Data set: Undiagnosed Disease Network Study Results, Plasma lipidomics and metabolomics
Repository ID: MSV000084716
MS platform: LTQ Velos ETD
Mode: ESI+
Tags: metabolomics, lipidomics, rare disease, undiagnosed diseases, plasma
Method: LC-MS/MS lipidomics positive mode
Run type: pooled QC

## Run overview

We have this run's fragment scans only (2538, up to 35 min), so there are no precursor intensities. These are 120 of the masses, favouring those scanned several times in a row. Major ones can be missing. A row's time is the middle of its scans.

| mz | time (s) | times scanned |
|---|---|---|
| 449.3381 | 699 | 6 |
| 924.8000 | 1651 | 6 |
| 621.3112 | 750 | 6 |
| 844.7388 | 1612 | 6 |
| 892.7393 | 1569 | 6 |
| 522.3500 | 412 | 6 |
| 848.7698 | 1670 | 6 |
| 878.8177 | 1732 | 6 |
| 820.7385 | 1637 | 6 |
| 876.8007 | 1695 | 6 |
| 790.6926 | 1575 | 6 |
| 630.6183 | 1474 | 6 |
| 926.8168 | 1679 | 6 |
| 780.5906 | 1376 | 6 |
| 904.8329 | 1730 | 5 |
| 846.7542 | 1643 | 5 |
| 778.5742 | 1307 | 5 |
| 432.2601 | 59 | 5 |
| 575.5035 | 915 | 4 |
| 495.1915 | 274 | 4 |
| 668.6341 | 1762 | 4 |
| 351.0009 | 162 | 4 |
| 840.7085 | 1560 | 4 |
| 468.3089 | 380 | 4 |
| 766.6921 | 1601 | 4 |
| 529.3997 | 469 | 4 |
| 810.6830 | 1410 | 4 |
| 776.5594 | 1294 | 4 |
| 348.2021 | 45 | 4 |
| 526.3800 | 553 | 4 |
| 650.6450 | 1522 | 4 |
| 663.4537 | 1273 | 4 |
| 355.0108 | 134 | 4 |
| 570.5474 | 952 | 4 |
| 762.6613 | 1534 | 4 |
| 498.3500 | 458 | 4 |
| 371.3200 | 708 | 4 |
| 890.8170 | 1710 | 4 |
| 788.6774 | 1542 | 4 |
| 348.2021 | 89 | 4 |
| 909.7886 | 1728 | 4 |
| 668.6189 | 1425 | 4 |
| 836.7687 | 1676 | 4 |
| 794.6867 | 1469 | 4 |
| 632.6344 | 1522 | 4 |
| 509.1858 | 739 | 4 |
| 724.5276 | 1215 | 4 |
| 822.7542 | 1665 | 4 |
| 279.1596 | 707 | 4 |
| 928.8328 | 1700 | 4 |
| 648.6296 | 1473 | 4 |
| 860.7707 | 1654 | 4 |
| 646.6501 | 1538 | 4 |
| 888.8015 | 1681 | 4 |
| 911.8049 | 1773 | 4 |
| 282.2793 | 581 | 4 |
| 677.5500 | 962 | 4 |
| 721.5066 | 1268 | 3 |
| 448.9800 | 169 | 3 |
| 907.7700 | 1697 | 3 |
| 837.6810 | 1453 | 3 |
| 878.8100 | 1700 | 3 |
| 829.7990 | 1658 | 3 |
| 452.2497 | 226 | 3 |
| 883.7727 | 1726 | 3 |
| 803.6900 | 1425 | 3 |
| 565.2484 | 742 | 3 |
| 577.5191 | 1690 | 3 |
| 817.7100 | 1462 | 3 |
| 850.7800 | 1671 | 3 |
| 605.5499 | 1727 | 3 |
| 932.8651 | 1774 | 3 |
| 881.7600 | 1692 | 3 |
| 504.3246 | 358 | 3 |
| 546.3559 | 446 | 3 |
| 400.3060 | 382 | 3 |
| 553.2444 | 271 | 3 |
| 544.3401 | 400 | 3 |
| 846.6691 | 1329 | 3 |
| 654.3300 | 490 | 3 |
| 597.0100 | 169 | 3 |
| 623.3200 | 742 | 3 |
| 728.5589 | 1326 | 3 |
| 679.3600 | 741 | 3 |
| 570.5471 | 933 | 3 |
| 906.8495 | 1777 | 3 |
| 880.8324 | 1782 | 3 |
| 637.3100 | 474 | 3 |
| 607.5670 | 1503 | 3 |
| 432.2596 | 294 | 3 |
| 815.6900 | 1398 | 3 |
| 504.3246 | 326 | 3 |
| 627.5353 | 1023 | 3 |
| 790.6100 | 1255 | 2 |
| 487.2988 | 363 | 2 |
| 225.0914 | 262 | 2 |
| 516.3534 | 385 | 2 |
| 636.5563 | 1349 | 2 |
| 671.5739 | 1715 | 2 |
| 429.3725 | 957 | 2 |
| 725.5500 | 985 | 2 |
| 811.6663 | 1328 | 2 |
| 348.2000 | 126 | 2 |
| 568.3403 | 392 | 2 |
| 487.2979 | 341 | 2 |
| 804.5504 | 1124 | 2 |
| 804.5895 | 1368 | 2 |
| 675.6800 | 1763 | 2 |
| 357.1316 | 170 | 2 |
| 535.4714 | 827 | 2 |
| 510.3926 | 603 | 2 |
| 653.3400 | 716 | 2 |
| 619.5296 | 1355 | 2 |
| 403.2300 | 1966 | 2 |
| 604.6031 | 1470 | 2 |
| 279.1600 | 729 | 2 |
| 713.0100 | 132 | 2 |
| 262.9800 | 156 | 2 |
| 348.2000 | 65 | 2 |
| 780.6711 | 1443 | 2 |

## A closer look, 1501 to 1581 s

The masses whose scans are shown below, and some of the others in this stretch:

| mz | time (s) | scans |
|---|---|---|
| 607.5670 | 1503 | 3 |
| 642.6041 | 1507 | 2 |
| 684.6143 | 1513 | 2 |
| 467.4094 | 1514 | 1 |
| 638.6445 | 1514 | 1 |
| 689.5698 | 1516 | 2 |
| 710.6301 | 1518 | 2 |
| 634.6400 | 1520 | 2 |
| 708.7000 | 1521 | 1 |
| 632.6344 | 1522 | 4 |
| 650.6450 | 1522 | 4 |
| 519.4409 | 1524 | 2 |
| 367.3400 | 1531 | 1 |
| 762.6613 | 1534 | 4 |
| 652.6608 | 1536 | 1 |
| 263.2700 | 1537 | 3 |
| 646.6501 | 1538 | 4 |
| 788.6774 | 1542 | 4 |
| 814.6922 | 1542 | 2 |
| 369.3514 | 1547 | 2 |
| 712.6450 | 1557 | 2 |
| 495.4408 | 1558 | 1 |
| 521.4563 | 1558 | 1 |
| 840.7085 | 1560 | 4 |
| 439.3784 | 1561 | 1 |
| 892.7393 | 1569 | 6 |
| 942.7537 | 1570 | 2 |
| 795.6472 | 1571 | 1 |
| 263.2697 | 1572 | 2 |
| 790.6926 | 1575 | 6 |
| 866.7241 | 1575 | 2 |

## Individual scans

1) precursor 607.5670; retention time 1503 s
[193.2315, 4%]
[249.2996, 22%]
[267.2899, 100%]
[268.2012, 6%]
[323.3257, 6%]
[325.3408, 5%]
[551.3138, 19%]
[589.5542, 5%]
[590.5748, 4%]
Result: Ion formula C39H75O4+; adduct and structure open. A better scan would help confirm this.

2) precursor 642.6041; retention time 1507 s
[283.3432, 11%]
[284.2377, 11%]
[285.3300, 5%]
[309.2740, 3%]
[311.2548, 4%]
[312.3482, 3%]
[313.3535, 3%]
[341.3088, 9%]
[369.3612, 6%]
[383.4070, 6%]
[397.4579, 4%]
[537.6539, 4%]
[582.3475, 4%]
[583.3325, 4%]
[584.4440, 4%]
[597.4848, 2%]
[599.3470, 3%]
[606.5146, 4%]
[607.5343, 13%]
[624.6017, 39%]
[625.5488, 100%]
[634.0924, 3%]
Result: Ion formula probably C39H80NO5+.

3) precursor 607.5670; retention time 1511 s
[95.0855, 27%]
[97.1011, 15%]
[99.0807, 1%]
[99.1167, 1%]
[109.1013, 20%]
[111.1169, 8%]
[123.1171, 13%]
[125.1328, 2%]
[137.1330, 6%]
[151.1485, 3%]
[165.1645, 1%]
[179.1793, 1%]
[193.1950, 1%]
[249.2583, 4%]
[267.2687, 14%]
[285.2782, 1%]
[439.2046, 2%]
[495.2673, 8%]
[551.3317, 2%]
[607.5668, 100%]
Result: Ion formula C39H75O4+; adduct and structure open. Class: Glycerolipids.
Peaks:
- 95.0855 C7H11+
- 97.1011 C7H13+
- 109.1013 C8H13+
- 111.1169 C8H15+
- 123.1171 C9H15+
- 125.1328 C9H17+
- 137.1330 C10H17+
- 151.1485 C11H19+
- 165.1645 C12H21+
- 249.2583 C18H33+
- 267.2687 C18H35O+
- 607.5668 C39H75O4+ (precursor)

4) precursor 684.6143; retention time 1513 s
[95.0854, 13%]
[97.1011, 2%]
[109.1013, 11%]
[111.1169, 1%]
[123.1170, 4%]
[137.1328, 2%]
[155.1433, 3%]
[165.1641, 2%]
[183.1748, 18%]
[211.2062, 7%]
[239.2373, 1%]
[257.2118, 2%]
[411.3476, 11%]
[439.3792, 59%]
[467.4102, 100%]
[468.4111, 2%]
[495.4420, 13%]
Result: [M+NH4]+ of TG 38:0, C41H78O6 (rule-based lipid annotation).
Peaks:
- 95.0854 C7H11+
- 109.1013 C8H13+
- 123.1170 C9H15+
- 183.1748 C12H23O+
- 211.2062 C14H27O+
- 411.3476 C25H47O4+
- 439.3792 C27H51O4+
- 467.4102 C29H55O4+
- 495.4420 C31H59O4+

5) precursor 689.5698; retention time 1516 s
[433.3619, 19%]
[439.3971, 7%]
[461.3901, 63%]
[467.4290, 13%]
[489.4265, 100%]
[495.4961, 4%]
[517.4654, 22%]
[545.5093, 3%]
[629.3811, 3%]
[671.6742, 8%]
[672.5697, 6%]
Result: Appears at about the same time as scan 4, and the two masses fit one molecule, C41H78O6, as [M+NH4]+ there and [M+Na]+ here. The ion is then C41H78NaO6+.

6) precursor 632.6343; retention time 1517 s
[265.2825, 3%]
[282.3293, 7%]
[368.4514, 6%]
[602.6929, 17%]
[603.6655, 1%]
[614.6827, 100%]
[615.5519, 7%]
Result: Reads as inorganic or metal-containing ion.

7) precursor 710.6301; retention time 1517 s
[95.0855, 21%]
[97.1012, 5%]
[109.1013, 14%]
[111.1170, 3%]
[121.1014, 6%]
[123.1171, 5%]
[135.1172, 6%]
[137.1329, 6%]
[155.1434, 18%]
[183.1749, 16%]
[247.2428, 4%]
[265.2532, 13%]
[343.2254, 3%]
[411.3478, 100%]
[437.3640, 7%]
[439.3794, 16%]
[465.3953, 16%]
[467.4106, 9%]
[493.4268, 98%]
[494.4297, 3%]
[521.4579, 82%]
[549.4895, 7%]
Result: triacylglycerol; TG 40:1; C43H80O6; [M+NH4]+.
Peaks:
- 95.0855 C7H11+
- 97.1012 C7H13+
- 109.1013 C8H13+
- 121.1014 C9H13+
- 123.1171 C9H15+
- 135.1172 C10H15+
- 137.1329 C10H17+
- 155.1434 C10H19O+
- 183.1749 C12H23O+
- 247.2428 C18H31+
- 265.2532 C18H33O+
- 411.3478 C25H47O4+
- 437.3640 C27H49O4+
- 439.3794 C27H51O4+
- 465.3953 C29H53O4+
- 467.4106 C29H55O4+
- 493.4268 C31H57O4+
- 521.4579 C33H61O4+
- 549.4895 C35H65O4+

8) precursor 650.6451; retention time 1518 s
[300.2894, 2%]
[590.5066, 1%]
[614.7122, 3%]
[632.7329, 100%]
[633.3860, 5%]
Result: Ion formula C42H84NO3+; adduct and structure open. A better scan would help confirm this. Some main peaks are unassigned, so the spectrum may be mixed.

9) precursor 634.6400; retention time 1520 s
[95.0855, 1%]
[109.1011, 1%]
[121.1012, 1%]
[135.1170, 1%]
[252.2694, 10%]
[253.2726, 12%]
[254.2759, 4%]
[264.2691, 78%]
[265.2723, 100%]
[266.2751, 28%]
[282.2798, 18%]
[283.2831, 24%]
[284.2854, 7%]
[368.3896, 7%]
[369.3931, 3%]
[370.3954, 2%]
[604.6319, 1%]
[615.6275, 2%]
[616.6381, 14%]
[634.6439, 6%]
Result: Ion formula probably C42H82NO2+. The selected precursor is its M+2 isotope peak.

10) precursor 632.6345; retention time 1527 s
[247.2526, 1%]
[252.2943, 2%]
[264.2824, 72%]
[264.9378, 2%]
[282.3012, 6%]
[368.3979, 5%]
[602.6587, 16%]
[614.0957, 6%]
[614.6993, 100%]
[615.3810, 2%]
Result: Ion formula probably C42H82NO2+. A better scan would help confirm this. Some main peaks are unassigned, so the spectrum may be mixed.

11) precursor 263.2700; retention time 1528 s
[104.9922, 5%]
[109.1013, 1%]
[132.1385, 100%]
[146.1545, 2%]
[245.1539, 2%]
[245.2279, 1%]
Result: Ion formula probably C14H35N2O2+.
Peaks:
- 132.1385 C7H18NO+

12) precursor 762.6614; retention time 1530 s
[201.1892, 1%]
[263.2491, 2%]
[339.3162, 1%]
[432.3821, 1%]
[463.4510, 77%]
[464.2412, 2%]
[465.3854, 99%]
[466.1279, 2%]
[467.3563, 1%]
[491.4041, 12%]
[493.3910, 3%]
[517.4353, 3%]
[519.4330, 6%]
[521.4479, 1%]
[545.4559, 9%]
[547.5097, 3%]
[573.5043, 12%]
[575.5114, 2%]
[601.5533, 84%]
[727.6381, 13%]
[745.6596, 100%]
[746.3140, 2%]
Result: Ion formula probably C47H88NO6+.
Peaks:
- 463.4510 C31H59O2+
- 545.4559 C35H61O4+
- 601.5533 C40H73O3+
- 745.6596 C47H87NO5+•

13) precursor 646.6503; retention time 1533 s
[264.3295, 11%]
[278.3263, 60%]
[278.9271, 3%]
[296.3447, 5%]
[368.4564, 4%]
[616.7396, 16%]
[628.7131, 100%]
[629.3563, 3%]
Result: Ion formula C43H84NO2+; adduct and structure open. A better scan would help confirm this. Some main peaks are unassigned, so the spectrum may be mixed.

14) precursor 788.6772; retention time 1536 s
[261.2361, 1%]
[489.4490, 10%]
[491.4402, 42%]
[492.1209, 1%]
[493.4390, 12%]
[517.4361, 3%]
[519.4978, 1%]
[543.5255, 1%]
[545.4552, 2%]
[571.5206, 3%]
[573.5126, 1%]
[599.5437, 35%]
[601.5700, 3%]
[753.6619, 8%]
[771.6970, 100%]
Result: Ion formula probably C49H90NO6+. Some main peaks are unassigned, so the spectrum may be mixed.

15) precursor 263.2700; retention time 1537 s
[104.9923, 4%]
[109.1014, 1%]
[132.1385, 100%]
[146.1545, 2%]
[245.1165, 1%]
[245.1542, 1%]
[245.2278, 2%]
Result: Ion formula probably C14H35N2O2+.
Peaks:
- 132.1385 C7H18NO+

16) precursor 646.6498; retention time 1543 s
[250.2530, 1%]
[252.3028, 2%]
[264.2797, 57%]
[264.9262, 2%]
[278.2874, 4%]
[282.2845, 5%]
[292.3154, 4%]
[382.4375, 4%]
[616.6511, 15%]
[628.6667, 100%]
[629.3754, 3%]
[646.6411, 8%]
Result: Ion formula probably C43H84NO2+. A better scan would help confirm this. Some main peaks are unassigned, so the spectrum may be mixed.

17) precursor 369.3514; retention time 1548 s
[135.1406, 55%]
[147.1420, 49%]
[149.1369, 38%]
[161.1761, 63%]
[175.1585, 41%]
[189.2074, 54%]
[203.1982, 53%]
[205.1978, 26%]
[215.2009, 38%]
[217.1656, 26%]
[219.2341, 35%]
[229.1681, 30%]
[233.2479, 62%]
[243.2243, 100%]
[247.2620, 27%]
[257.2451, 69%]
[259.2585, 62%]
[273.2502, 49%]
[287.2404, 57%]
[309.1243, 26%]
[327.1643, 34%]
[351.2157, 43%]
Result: Ion formula probably C27H45+. A better scan would help confirm this. Some main peaks are unassigned, so the spectrum may be mixed.

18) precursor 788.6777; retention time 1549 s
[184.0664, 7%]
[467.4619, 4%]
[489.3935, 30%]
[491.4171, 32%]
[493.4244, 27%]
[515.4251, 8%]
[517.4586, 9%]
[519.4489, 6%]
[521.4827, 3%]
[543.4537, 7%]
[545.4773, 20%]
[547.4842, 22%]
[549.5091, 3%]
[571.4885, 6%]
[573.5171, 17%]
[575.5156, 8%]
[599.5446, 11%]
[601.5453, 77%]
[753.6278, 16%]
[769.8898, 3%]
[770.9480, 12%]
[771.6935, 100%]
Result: Ion formula probably C49H90NO6+. Class: Glycerolipids.
Peaks:
- 467.4619 C34H59+
- 489.3935 C31H53O4+
- 493.4244 C31H57O4+
- 545.4773 C32H65O6+
- 601.5453 C39H71NO3+•

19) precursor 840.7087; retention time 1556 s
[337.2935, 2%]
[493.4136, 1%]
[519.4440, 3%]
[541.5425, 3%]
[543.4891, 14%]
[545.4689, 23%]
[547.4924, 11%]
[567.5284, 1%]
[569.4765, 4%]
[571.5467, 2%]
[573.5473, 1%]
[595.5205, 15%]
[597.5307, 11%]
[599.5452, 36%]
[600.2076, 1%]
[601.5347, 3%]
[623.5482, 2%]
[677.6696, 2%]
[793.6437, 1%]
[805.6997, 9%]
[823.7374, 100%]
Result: Ion formula probably C53H94NO6+.

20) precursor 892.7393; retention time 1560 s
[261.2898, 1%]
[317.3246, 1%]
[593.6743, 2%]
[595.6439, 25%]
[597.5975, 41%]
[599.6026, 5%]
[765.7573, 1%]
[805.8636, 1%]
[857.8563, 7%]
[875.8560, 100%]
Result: Ion formula probably C57H98NO6+. Some main peaks are unassigned, so the spectrum may be mixed.

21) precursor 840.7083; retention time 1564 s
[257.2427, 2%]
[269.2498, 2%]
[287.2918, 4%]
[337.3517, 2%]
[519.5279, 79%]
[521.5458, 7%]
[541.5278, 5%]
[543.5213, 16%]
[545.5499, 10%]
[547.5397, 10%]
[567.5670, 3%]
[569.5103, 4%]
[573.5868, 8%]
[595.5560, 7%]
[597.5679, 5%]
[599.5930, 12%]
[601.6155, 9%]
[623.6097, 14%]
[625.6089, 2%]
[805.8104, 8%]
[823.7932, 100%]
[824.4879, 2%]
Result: Ion formula C53H94NO6+; adduct and structure open. A better scan would help confirm this. Some main peaks are unassigned, so the spectrum may be mixed.

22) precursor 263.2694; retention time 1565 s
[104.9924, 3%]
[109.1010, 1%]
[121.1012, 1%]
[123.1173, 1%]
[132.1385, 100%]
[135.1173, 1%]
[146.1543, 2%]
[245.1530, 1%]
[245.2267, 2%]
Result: Ion formula probably C14H35N2O2+.
Peaks:
- 132.1385 C7H18NO+

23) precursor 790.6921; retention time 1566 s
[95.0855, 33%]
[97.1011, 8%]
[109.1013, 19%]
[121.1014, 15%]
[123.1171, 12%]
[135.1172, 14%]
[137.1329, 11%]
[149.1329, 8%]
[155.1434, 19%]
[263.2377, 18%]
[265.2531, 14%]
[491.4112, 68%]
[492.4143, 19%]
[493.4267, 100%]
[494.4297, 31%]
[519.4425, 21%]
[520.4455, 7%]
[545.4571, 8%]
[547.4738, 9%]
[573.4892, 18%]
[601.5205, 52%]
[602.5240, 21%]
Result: Level 3: TG 46:3 | C49H88O6 | [M+NH4]+.
Peaks:
- 95.0855 C7H11+
- 97.1011 C7H13+
- 109.1013 C8H13+
- 121.1014 C9H13+
- 123.1171 C9H15+
- 135.1172 C10H15+
- 137.1329 C10H17+
- 149.1329 C11H17+
- 155.1434 C10H19O+
- 263.2377 C18H31O+
- 265.2531 C18H33O+
- 491.4112 C31H55O4+
- 493.4267 C31H57O4+
- 519.4425 C33H59O4+
- 545.4571 C35H61O4+
- 547.4738 C35H63O4+
- 573.4892 C37H65O4+
- 601.5205 C39H69O4+

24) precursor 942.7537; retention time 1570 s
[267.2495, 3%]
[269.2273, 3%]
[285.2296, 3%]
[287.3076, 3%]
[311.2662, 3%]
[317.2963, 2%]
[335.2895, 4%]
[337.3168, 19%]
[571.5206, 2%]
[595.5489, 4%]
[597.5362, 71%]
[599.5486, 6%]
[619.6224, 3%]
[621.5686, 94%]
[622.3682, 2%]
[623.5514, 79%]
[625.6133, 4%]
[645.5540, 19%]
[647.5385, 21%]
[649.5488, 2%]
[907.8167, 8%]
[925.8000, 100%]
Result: Ion formula C61H100NO6+; adduct and structure open.
Peaks:
- 625.6133 C40H81O4+
- 647.5385 C44H71O3+

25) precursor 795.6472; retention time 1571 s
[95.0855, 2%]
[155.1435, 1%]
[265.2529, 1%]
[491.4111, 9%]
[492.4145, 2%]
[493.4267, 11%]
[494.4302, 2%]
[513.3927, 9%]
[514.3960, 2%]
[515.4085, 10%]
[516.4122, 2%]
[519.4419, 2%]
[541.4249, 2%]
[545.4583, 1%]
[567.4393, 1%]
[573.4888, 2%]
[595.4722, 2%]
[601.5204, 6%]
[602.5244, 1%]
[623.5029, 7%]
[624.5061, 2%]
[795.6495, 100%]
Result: Comes out with scan 23, and together they fit one molecule, C49H88O6, as [M+NH4]+ there and [M+Na]+ here. The ion is then C49H88NaO6+.
Peaks:
- 95.0855 C7H11+
- 155.1435 C10H19O+
- 265.2529 C18H33O+
- 491.4111 C31H55O4+
- 493.4267 C31H57O4+
- 519.4419 C33H59O4+
- 545.4583 C35H61O4+
- 567.4393 C35H60NaO4+
- 595.4722 C37H64NaO4+
- 623.5029 C39H68NaO4+
- 795.6495 C49H88NaO6+ (precursor)

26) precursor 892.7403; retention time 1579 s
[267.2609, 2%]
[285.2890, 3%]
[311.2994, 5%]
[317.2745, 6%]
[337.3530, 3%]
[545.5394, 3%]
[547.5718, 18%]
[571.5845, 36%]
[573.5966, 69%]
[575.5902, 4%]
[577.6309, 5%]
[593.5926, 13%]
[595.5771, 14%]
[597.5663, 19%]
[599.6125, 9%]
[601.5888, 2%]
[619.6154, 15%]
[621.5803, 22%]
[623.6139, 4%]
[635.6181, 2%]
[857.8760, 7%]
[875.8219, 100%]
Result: Ion formula probably C57H98NO6+.
Peaks:
- 571.5845 C40H75O+
- 573.5966 C40H77O+
- 577.6309 C40H81O+
- 593.5926 C42H75N+•
- 599.6125 C42H79O+
- 619.6154 C45H79+
- 621.5803 C40H77O4+
- 623.6139 C44H79O+

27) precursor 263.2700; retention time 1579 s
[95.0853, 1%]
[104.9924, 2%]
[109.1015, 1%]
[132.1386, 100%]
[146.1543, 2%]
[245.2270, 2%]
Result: Ion formula probably C14H35N2O2+.
Peaks:
- 132.1386 C7H18NO+

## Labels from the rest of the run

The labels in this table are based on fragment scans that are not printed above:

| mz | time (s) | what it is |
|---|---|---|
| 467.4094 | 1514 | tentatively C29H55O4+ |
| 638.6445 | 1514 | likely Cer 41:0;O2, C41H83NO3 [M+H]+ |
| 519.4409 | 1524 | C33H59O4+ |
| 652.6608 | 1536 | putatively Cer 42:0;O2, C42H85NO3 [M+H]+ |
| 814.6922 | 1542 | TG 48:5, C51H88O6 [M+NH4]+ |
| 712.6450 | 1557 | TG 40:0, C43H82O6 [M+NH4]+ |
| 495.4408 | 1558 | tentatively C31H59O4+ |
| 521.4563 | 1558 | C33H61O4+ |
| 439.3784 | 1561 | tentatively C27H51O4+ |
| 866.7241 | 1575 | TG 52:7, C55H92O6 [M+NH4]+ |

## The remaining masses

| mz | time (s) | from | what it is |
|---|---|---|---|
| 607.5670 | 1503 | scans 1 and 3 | probably C39H75O4+ |
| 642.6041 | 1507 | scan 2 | tentatively C39H80NO5+ |
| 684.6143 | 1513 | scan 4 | TG 38:0, C41H78O6 [M+NH4]+ |
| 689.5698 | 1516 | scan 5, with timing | probably [M+Na]+ of the molecule that gives 684.6143 (TG 38:0) |
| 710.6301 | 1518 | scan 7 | TG 40:1, C43H80O6 [M+NH4]+ |
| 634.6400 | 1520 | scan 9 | perhaps an isotope peak of C42H82NO2+ |
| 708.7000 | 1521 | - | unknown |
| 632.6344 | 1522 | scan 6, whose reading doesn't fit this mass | unknown |
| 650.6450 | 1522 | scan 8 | probably C42H84NO3+ (the spectrum may be mixed) |
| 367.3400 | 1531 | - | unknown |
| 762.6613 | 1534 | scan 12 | tentatively C47H88NO6+ |
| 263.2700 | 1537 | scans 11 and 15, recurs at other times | tentatively C14H35N2O2+ (perhaps background, or a peak's tail) |
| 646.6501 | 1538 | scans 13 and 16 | probably C43H84NO2+ (the spectrum may be mixed) |
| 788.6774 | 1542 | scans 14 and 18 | tentatively C49H90NO6+ (the spectrum may be mixed) |
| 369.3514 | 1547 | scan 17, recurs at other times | tentatively C27H45+ (the spectrum may be mixed) (perhaps background, or a peak's tail) |
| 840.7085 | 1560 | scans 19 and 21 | tentatively C53H94NO6+ |
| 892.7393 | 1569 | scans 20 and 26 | tentatively C57H98NO6+ (the spectrum may be mixed) |
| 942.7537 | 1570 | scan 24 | C61H100NO6+ |
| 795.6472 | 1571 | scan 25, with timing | probably [M+Na]+ of the molecule that gives 790.6926 (TG 46:3) |
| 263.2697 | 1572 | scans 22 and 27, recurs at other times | tentatively C14H35N2O2+ (perhaps background, or a peak's tail) |
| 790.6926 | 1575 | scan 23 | TG 46:3, C49H88O6 [M+NH4]+ |

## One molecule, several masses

- At 1513 s, 2 masses probably come from one molecule, TG 38:0 (C41H78O6): 684.6143 [M+NH4]+ and 689.5698 [M+Na]+.
- At 1575 s, 2 masses probably come from one molecule, TG 46:3 (C49H88O6): 790.6926 [M+NH4]+ and 795.6472 [M+Na]+.